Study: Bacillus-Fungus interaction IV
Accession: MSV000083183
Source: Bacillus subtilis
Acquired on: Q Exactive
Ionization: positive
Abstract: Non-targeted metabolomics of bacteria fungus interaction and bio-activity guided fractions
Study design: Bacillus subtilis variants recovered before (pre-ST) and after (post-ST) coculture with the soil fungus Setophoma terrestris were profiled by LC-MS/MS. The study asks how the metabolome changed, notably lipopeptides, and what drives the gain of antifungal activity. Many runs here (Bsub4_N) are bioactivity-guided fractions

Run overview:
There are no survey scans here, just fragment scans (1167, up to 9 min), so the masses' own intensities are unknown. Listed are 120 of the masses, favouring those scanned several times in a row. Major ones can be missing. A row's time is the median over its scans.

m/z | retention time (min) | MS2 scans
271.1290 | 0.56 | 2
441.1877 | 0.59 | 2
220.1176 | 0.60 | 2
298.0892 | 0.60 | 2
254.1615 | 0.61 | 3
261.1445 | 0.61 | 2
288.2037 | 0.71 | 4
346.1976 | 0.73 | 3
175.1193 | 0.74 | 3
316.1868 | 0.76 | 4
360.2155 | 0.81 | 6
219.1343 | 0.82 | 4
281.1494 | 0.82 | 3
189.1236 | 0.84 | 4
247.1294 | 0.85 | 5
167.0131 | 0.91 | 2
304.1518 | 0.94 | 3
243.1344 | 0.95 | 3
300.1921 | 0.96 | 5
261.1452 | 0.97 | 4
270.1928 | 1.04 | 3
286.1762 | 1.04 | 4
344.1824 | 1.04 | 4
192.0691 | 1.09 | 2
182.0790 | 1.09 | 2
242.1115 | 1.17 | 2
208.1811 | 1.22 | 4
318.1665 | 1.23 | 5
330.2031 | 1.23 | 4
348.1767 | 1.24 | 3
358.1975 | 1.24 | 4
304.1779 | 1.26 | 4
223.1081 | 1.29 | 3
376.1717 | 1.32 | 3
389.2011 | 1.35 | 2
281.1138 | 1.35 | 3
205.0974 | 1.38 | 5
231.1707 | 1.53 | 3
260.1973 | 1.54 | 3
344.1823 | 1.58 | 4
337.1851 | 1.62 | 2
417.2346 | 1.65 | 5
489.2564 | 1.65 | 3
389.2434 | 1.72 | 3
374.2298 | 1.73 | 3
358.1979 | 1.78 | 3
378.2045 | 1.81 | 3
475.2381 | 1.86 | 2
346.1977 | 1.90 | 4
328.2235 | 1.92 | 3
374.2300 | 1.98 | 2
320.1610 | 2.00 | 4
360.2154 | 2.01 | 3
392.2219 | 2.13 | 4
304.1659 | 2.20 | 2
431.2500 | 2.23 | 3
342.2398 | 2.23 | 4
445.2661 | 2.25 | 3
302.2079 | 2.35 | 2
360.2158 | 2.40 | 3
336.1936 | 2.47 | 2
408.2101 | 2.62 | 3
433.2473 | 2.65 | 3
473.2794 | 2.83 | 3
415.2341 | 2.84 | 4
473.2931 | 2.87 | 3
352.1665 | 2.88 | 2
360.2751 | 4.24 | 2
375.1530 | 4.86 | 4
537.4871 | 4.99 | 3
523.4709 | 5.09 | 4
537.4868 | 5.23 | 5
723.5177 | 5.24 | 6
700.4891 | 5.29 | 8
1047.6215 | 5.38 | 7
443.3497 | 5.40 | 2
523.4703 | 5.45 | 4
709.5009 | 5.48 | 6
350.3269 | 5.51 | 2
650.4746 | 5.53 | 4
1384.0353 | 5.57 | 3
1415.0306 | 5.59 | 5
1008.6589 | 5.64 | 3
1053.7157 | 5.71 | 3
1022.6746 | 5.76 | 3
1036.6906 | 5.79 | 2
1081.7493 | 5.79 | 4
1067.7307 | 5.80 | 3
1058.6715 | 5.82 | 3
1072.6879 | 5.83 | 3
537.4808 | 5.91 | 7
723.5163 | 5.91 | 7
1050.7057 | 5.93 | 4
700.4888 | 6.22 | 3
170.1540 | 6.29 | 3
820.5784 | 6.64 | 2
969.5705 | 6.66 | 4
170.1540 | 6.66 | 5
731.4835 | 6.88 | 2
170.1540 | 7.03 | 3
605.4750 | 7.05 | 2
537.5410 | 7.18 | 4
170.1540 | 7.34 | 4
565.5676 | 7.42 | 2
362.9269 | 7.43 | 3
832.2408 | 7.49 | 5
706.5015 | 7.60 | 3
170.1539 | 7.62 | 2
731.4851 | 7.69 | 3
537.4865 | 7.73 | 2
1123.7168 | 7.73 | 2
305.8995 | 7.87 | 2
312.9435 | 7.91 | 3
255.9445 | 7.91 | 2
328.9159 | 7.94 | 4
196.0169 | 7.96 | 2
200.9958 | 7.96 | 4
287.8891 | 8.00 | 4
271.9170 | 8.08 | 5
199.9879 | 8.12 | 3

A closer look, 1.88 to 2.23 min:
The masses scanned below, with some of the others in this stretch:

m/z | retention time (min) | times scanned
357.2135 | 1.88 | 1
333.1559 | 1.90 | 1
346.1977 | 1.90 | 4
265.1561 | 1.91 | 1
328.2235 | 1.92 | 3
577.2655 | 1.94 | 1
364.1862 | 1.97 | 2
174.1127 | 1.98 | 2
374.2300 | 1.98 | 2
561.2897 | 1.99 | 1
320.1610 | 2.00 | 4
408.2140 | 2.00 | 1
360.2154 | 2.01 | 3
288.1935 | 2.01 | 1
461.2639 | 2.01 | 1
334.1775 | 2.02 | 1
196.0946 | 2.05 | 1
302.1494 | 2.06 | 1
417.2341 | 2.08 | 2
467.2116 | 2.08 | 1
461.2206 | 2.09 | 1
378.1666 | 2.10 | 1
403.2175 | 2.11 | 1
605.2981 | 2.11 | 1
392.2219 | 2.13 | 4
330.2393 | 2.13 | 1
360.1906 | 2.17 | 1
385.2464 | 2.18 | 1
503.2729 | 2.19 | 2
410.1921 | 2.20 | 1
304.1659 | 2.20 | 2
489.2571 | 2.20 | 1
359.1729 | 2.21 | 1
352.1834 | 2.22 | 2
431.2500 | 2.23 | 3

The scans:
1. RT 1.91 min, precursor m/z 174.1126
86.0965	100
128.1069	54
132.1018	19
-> Tentatively N-acetyl-l-leucine, CC(=O)NC(CC(C)C)C(=O)O or a related isomer (C8H15NO3, [M+H]+). Class: Carboxylic acids and derivatives.
Peaks:
  86.0965 C5H12N+ (C3H4O3 lost)
  128.1069 C7H14NO+ (CH2O2 lost)
  132.1018 C6H14NO2+ (C2H2O lost)

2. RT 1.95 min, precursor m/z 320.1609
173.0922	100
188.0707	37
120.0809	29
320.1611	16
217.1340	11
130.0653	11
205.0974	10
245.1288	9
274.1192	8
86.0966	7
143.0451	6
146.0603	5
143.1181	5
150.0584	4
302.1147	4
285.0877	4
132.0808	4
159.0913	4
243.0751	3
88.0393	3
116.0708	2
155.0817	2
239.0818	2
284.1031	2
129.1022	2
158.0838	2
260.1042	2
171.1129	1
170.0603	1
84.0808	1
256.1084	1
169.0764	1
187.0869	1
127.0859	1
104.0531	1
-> Tentative composition C16H22N3O4+.
Possible structures for C16H21N3O4 [M+H]+ (probability):
  Pro-Gly-Phe, O=C(CNC(=O)C1CCCN1)NC(Cc1ccccc1)C(=O)O 14%
  something else 86%
Peaks:
  86.0966 C5H12N+
  120.0809 C8H10N+
  130.0653 C9H8N+ (C7H14N2O4 lost)
  143.0451 C5H7N2O3+ (C11H15NO lost)
  143.1181 C7H15N2O+ (C9H7NO3 lost)
  146.0603 C9H8NO+ (C7H14N2O3 lost)
  173.0922 C7H13N2O3+ (C9H9NO lost)
  188.0707 C11H10NO2+ (C5H12N2O2 lost)
  205.0974 C11H13N2O2+ (C5H9NO2 lost)
  217.1340 C13H17N2O+ (C3H5NO3 lost)
  245.1288 C14H17N2O2+ (C2H5NO2 lost)
  274.1192 C14H16N3O3+ (C2H6O lost)
  320.1611 C16H22N3O4+ (precursor)

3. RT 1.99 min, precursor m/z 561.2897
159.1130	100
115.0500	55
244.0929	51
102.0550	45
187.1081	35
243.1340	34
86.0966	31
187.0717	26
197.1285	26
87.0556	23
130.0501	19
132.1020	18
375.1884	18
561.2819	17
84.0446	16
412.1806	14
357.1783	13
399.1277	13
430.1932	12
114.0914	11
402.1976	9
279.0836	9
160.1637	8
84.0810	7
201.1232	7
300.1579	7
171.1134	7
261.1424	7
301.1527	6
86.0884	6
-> Tentatively CCC(C)C(NC(=O)C(CCC(=O)O)NC(=O)C(CO)NC(=O)CNC(=O)CNC(=O)C(N)C(C)C)C(=O)O or a related isomer (C23H40N6O10, [M+H]+).
Peaks:
  84.0446 C4H6NO+
  84.0810 C5H10N+
  86.0966 C5H12N+
  87.0556 C3H7N2O+
  102.0550 C4H8NO2+
  114.0914 C6H12NO+
  115.0500 C4H7N2O2+
  130.0501 C5H8NO3+
  132.1020 C6H14NO2+
  159.1130 C7H15N2O2+
  171.1134 C8H15N2O2+
  187.0717 C7H11N2O4+
  187.1081 C8H15N2O3+
  197.1285 C10H17N2O2+
  201.1232 C9H17N2O3+
  243.1340 C11H19N2O4+
  244.0929 C9H14N3O5+
  357.1783 C15H25N4O6+
  375.1884 C15H27N4O7+ (C8H14N2O3 lost)
  402.1976 C16H28N5O7+ (C7H13NO3 lost)
  430.1932 C17H28N5O8+ (C6H13NO2 lost)
  561.2819 C23H41N6O10+ (precursor)

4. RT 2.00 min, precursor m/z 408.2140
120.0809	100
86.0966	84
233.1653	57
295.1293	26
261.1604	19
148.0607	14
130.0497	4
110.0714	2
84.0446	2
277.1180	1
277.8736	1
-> Ion C20H30N3O6+, likely [M+H]+ of C20H29N3O6; structure open. Class: Polypeptides.
Possible structures for C20H29N3O6 [M+H]+ (probability):
  Leu-Phe-Glu, CC(C)CC(N)C(=O)NC(Cc1ccccc1)C(=O)NC(CCC(=O)O)C(=O)O 28%
  Ile-Phe-Glu, CCC(C)C(N)C(=O)NC(Cc1ccccc1)C(=O)NC(CCC(=O)O)C(=O)O 17%
  something else 55%
Peaks:
  86.0966 C5H12N+
  120.0809 C8H10N+
  130.0497 C5H8NO3+
  148.0607 C5H10NO4+
  233.1653 C14H21N2O+ (C6H9NO5 lost)
  261.1604 C15H21N2O2+ (C5H9NO4 lost)
  295.1293 C14H19N2O5+ (C6H11NO lost)

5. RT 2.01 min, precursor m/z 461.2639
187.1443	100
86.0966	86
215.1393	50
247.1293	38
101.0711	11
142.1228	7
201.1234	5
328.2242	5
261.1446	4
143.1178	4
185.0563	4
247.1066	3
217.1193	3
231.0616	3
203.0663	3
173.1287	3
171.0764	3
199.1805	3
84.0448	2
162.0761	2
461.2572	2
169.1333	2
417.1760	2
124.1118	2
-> Ion C20H37N4O8+, likely [M+H]+ of C20H36N4O8; structure open. A better scan would help confirm this.
Peaks:
  86.0966 C5H12N+
  101.0711 C4H9N2O+
  142.1228 C8H16NO+
  187.1443 C9H19N2O2+
  201.1234 C9H17N2O3+
  215.1393 C10H19N2O3+
  247.1293 C10H19N2O5+
  261.1446 C11H21N2O5+
  328.2242 C16H30N3O4+ (C4H7NO4 lost)
  461.2572 C20H37N4O8+ (precursor)

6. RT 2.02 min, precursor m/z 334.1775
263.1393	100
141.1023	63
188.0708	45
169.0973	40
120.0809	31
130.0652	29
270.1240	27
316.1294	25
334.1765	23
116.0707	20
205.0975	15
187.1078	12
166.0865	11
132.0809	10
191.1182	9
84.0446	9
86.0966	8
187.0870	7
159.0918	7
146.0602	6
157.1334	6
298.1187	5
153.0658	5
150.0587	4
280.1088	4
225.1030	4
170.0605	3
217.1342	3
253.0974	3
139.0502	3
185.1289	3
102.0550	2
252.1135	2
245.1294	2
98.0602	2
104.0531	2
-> Tentatively Ala-Pro-Phe, CC(N)C(=O)N1CCCC1C(=O)NC(Cc1ccccc1)C(=O)O or a related isomer (C17H23N3O4, [M+H]+).
Peaks:
  84.0446 C4H6NO+
  86.0966 C5H12N+
  116.0707 C5H10NO2+
  120.0809 C8H10N+
  130.0652 C9H8N+
  132.0809 C9H10N+
  141.1023 C7H13N2O+ (C10H11NO3 lost)
  146.0602 C9H8NO+ (C8H16N2O3 lost)
  153.0658 C7H9N2O2+ (C10H15NO2 lost)
  157.1334 C8H17N2O+ (C9H7NO3 lost)
  159.0918 C10H11N2+ (C7H13NO4 lost)
  166.0865 C9H12NO2+ (C8H12N2O2 lost)
  169.0973 C8H13N2O2+ (C9H11NO2 lost)
  187.0870 C11H11N2O+ (C6H13NO3 lost)
  187.1078 C8H15N2O3+ (C9H9NO lost)
  188.0708 C11H10NO2+ (C6H14N2O2 lost)
  191.1182 C11H15N2O+ (C6H9NO3 lost)
  205.0975 C11H13N2O2+ (C6H11NO2 lost)
  263.1393 C14H19N2O3+ (C3H5NO lost)
  270.1240 C15H16N3O2+
  334.1765 C17H24N3O4+ (precursor)

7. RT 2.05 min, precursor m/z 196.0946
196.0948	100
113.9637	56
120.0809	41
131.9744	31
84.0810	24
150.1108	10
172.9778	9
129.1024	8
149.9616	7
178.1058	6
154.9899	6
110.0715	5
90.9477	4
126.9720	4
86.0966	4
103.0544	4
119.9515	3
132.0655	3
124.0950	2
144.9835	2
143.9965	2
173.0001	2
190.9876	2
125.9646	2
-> Elutes with scan 1, and the two masses fit one molecule, C8H15NO3, as [M+H]+ there and [M+Na]+ here. So this ion is probably C8H15NNaO3+.

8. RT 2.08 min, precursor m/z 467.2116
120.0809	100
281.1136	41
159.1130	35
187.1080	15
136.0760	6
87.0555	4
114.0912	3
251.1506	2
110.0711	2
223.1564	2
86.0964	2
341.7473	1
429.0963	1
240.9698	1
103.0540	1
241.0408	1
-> Tentative composition C21H31N4O8+. A better scan would help confirm this.
Peaks:
  120.0809 C8H10N+
  136.0760 C8H10NO+
  159.1130 C7H15N2O2+
  187.1080 C8H15N2O3+
  281.1136 C13H17N2O5+ (C8H14N2O3 lost)

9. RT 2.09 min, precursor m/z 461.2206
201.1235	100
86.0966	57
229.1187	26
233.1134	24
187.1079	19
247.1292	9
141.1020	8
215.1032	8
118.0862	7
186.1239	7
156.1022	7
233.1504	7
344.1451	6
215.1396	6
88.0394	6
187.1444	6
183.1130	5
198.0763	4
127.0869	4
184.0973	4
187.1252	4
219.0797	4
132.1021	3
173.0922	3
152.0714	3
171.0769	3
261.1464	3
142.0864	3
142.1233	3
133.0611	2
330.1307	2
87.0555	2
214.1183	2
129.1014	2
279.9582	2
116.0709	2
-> Small ions: 156.1022 C8H14NO2+, 118.0862 C5H12NO2+, 88.0394 C3H6NO2+, 86.0966 C5H12N+. No formula scored well. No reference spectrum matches.

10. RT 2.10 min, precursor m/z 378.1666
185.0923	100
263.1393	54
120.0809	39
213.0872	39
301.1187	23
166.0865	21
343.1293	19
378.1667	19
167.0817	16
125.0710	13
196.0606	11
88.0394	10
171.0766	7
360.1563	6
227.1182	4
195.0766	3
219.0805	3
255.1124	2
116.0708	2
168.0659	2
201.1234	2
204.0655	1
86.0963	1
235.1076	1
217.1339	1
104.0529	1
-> Tentatively Asp-Pro-Phe, NC(CC(=O)O)C(=O)N1CCCC1C(=O)NC(Cc1ccccc1)C(=O)O or a related isomer (C18H23N3O6, [M+H]+). Class: Polypeptides.
Peaks:
  88.0394 C3H6NO2+
  120.0809 C8H10N+
  125.0710 C6H9N2O+
  166.0865 C9H12NO2+
  167.0817 C8H11N2O2+
  171.0766 C7H11N2O3+
  185.0923 C8H13N2O3+ (C10H11NO3 lost)
  196.0606 C9H10NO4+ (C9H14N2O2 lost)
  213.0872 C9H13N2O4+ (C9H11NO2 lost)
  227.1182 C14H15N2O+ (C4H9NO5 lost)
  263.1393 C14H19N2O3+ (C4H5NO3 lost)
  301.1187 C16H17N2O4+ (C2H7NO2 lost)
  343.1293 C18H19N2O5+ (H2O + NH3 lost)
  360.1563 C18H22N3O5+ (H2O lost)
  378.1667 C18H24N3O6+ (precursor)

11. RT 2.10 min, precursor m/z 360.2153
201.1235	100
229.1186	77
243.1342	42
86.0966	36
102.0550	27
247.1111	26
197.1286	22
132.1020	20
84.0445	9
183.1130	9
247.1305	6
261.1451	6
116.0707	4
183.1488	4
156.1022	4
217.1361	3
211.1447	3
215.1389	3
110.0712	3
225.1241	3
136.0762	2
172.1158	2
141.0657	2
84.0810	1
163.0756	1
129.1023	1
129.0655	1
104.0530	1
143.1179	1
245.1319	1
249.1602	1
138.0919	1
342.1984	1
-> Tentatively Leu-Glu-Val, CC(C)CC(N)C(=O)NC(CCC(=O)O)C(=O)NC(C(=O)O)C(C)C or a related isomer (C16H29N3O6, [M+H]+).
Peaks:
  84.0445 C4H6NO+
  86.0966 C5H12N+
  102.0550 C4H8NO2+
  116.0707 C5H10NO2+
  132.1020 C6H14NO2+
  183.1130 C9H15N2O2+ (C7H15NO4 lost)
  183.1488 C10H19N2O+ (C6H11NO5 lost)
  197.1286 C10H17N2O2+ (C6H13NO4 lost)
  201.1235 C9H17N2O3+ (C7H13NO3 lost)
  229.1186 C10H17N2O4+ (C6H13NO2 lost)
  243.1342 C11H19N2O4+ (C5H11NO2 lost)
  261.1451 C11H21N2O5+ (C5H9NO lost)

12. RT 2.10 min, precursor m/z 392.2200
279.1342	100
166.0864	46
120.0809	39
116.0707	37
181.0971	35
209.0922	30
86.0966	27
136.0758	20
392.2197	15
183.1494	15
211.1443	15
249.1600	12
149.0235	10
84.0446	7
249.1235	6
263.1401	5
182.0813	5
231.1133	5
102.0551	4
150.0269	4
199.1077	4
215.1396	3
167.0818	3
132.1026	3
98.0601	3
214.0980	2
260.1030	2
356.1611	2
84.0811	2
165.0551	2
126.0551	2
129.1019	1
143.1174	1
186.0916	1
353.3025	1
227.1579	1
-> Tentatively Ile-Pro-Tyr, CCC(C)C(N)C(=O)N1CCCC1C(=O)NC(Cc1ccc(O)cc1)C(=O)O or a related isomer (C20H29N3O5, [M+H]+).
Peaks:
  84.0446 C4H6NO+
  86.0966 C5H12N+
  102.0551 C4H8NO2+
  116.0707 C5H10NO2+
  120.0809 C8H10N+
  136.0758 C8H10NO+
  149.0235 C8H5O3+
  166.0864 C9H12NO2+
  181.0971 C9H13N2O2+
  182.0813 C9H12NO3+
  183.1494 C10H19N2O+
  209.0922 C10H13N2O3+ (C10H17NO2 lost)
  211.1443 C11H19N2O2+ (C9H11NO3 lost)
  231.1133 C13H15N2O2+ (C7H15NO3 lost)
  249.1235 C13H17N2O3+ (C7H13NO2 lost)
  249.1600 C14H21N2O2+ (C6H9NO3 lost)
  263.1401 C14H19N2O3+ (C6H11NO2 lost)
  279.1342 C14H19N2O4+ (C6H11NO lost)
  392.2197 C20H30N3O5+ (precursor)

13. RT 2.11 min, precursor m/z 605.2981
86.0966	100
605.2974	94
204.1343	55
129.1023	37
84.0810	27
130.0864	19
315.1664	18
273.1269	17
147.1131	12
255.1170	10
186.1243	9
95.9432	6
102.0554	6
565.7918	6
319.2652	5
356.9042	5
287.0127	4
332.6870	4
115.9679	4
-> Ion C25H45N6O9S+, likely [M+H]+ of C25H44N6O9S; structure open. Class: Polypeptides.
Peaks:
  84.0810 C5H10N+
  86.0966 C5H12N+
  102.0554 C4H8NO2+
  129.1023 C6H13N2O+
  130.0864 C6H12NO2+
  147.1131 C6H15N2O2+
  186.1243 C8H16N3O2+
  204.1343 C8H18N3O3+
  605.2974 C25H45N6O9S+ (precursor)

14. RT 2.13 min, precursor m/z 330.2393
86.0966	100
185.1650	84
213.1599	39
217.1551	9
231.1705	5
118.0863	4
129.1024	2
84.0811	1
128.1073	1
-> Tentatively Ile-Val-Val, CCC(C)C(N)C(=O)NC(C(=O)NC(C(=O)O)C(C)C)C(C)C or a related isomer (C16H31N3O4, [M+H]+). Class: Polypeptides.
Possible structures for C16H31N3O4 [M+H]+ (probability):
  Ile-Val-Val, CCC(C)C(N)C(=O)NC(C(=O)NC(C(=O)O)C(C)C)C(C)C 22%
  Leu-Val-Val, CC(C)CC(N)C(=O)NC(C(=O)NC(C(=O)O)C(C)C)C(C)C 19%
  Val-Leu-Val, CC(C)CC(NC(=O)C(N)C(C)C)C(=O)NC(C(=O)O)C(C)C 3%
  something else 56%
Peaks:
  86.0966 C5H12N+
  185.1650 C10H21N2O+ (C6H11NO3 lost)
  213.1599 C11H21N2O2+ (C5H11NO2 lost)
  217.1551 C10H21N2O3+ (C6H11NO lost)
  231.1705 C11H23N2O3+ (C5H9NO lost)

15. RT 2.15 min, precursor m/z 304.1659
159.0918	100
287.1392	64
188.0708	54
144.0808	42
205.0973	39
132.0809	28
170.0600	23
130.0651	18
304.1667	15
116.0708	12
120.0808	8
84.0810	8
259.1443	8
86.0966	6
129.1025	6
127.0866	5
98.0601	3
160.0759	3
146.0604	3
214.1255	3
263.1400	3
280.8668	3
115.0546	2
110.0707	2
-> [M+H]+ of C16H21N3O3; probably tryptophylvaline, CC(C)C(NC(=O)C(N)Cc1c[nH]c2ccccc12)C(=O)O or a near isomer. Class: Carboxylic acids and derivatives.
Peaks:
  84.0810 C5H10N+
  86.0966 C5H12N+
  116.0708 C5H10NO2+ (C11H12N2O lost)
  120.0808 C8H10N+ (C8H12N2O3 lost)
  127.0866 C6H11N2O+ (C10H11NO2 lost)
  129.1025 C6H13N2O+ (C10H9NO2 lost)
  130.0651 C9H8N+ (C7H14N2O3 lost)
  132.0809 C9H10N+ (C7H12N2O3 lost)
  144.0808 C10H10N+ (C6H12N2O3 lost)
  159.0918 C10H11N2+ (C6H11NO3 lost)
  170.0600 C11H8NO+ (C5H14N2O2 lost)
  188.0708 C11H10NO2+ (C5H12N2O lost)
  205.0973 C11H13N2O2+ (C5H9NO lost)
  259.1443 C15H19N2O2+ (CH3NO lost)
  287.1392 C16H19N2O3+ (NH3 lost)
  304.1667 C16H22N3O3+ (precursor)

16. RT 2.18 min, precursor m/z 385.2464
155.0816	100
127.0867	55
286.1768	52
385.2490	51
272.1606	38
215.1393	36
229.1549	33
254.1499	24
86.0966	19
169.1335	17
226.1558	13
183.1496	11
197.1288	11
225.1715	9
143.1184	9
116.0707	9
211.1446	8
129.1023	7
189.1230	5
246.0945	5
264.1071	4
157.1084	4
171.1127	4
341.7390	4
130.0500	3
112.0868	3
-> Small ions: 143.1184 C7H15N2O+, 116.0707 C5H10NO2+, 86.0966 C5H12N+. No formula scored well. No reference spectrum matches.

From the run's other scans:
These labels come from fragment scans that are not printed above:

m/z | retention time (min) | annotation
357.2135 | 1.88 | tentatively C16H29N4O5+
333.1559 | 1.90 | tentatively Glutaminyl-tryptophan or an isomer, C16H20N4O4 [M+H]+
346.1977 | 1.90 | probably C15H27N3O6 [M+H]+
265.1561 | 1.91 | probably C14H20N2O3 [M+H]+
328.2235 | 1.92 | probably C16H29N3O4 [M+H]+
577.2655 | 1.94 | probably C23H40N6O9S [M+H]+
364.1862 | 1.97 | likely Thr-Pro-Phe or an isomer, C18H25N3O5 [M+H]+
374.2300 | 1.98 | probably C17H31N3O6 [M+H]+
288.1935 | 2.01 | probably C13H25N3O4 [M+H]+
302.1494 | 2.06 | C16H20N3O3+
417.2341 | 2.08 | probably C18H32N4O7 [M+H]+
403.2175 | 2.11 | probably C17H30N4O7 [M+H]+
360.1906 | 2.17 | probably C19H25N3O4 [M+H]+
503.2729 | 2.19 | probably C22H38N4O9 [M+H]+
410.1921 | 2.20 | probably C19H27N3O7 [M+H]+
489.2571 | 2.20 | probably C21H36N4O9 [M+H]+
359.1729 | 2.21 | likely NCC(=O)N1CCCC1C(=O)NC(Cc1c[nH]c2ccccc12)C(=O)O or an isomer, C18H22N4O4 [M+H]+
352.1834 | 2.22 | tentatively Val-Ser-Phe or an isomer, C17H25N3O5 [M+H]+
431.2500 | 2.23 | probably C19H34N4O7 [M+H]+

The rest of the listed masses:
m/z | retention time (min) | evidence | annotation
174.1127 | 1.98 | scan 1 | tentatively N-acetyl-l-leucine or an isomer, C8H15NO3 [M+H]+
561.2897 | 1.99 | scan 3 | tentatively CCC(C)C(NC(=O)C(CCC(=O)O)NC(=O)C(CO)NC(=O)CNC(=O)CNC(=O)C(N)C(C)C)C(=O)O or an isomer, C23H40N6O10 [M+H]+
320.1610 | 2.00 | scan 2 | tentatively C16H22N3O4+
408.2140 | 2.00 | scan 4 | probably C20H29N3O6 [M+H]+
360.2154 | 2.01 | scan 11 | tentatively Leu-Glu-Val or an isomer, C16H29N3O6 [M+H]+
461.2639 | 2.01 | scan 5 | probably C20H36N4O8 [M+H]+
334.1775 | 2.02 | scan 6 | tentatively Ala-Pro-Phe or an isomer, C17H23N3O4 [M+H]+
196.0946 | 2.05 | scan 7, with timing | probably [M+Na]+ of the molecule that gives 174.1127 (tentatively N-acetyl-l-leucine or an isomer)
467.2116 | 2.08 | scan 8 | tentatively C21H31N4O8+
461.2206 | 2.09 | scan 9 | unassigned
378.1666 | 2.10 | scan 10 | tentatively Asp-Pro-Phe or an isomer, C18H23N3O6 [M+H]+
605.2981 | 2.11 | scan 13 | probably C25H44N6O9S [M+H]+
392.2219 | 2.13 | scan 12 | tentatively Ile-Pro-Tyr or an isomer, C20H29N3O5 [M+H]+
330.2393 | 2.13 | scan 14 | tentatively Ile-Val-Val or an isomer, C16H31N3O4 [M+H]+
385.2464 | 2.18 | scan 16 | unassigned
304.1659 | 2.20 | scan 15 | likely tryptophylvaline or an isomer, C16H21N3O3 [M+H]+

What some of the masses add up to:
- At 1.98 min, 2 masses probably come from one molecule, tentatively N-acetyl-l-leucine or an isomer (C8H15NO3): 174.1127 [M+H]+ and 196.0946 [M+Na]+.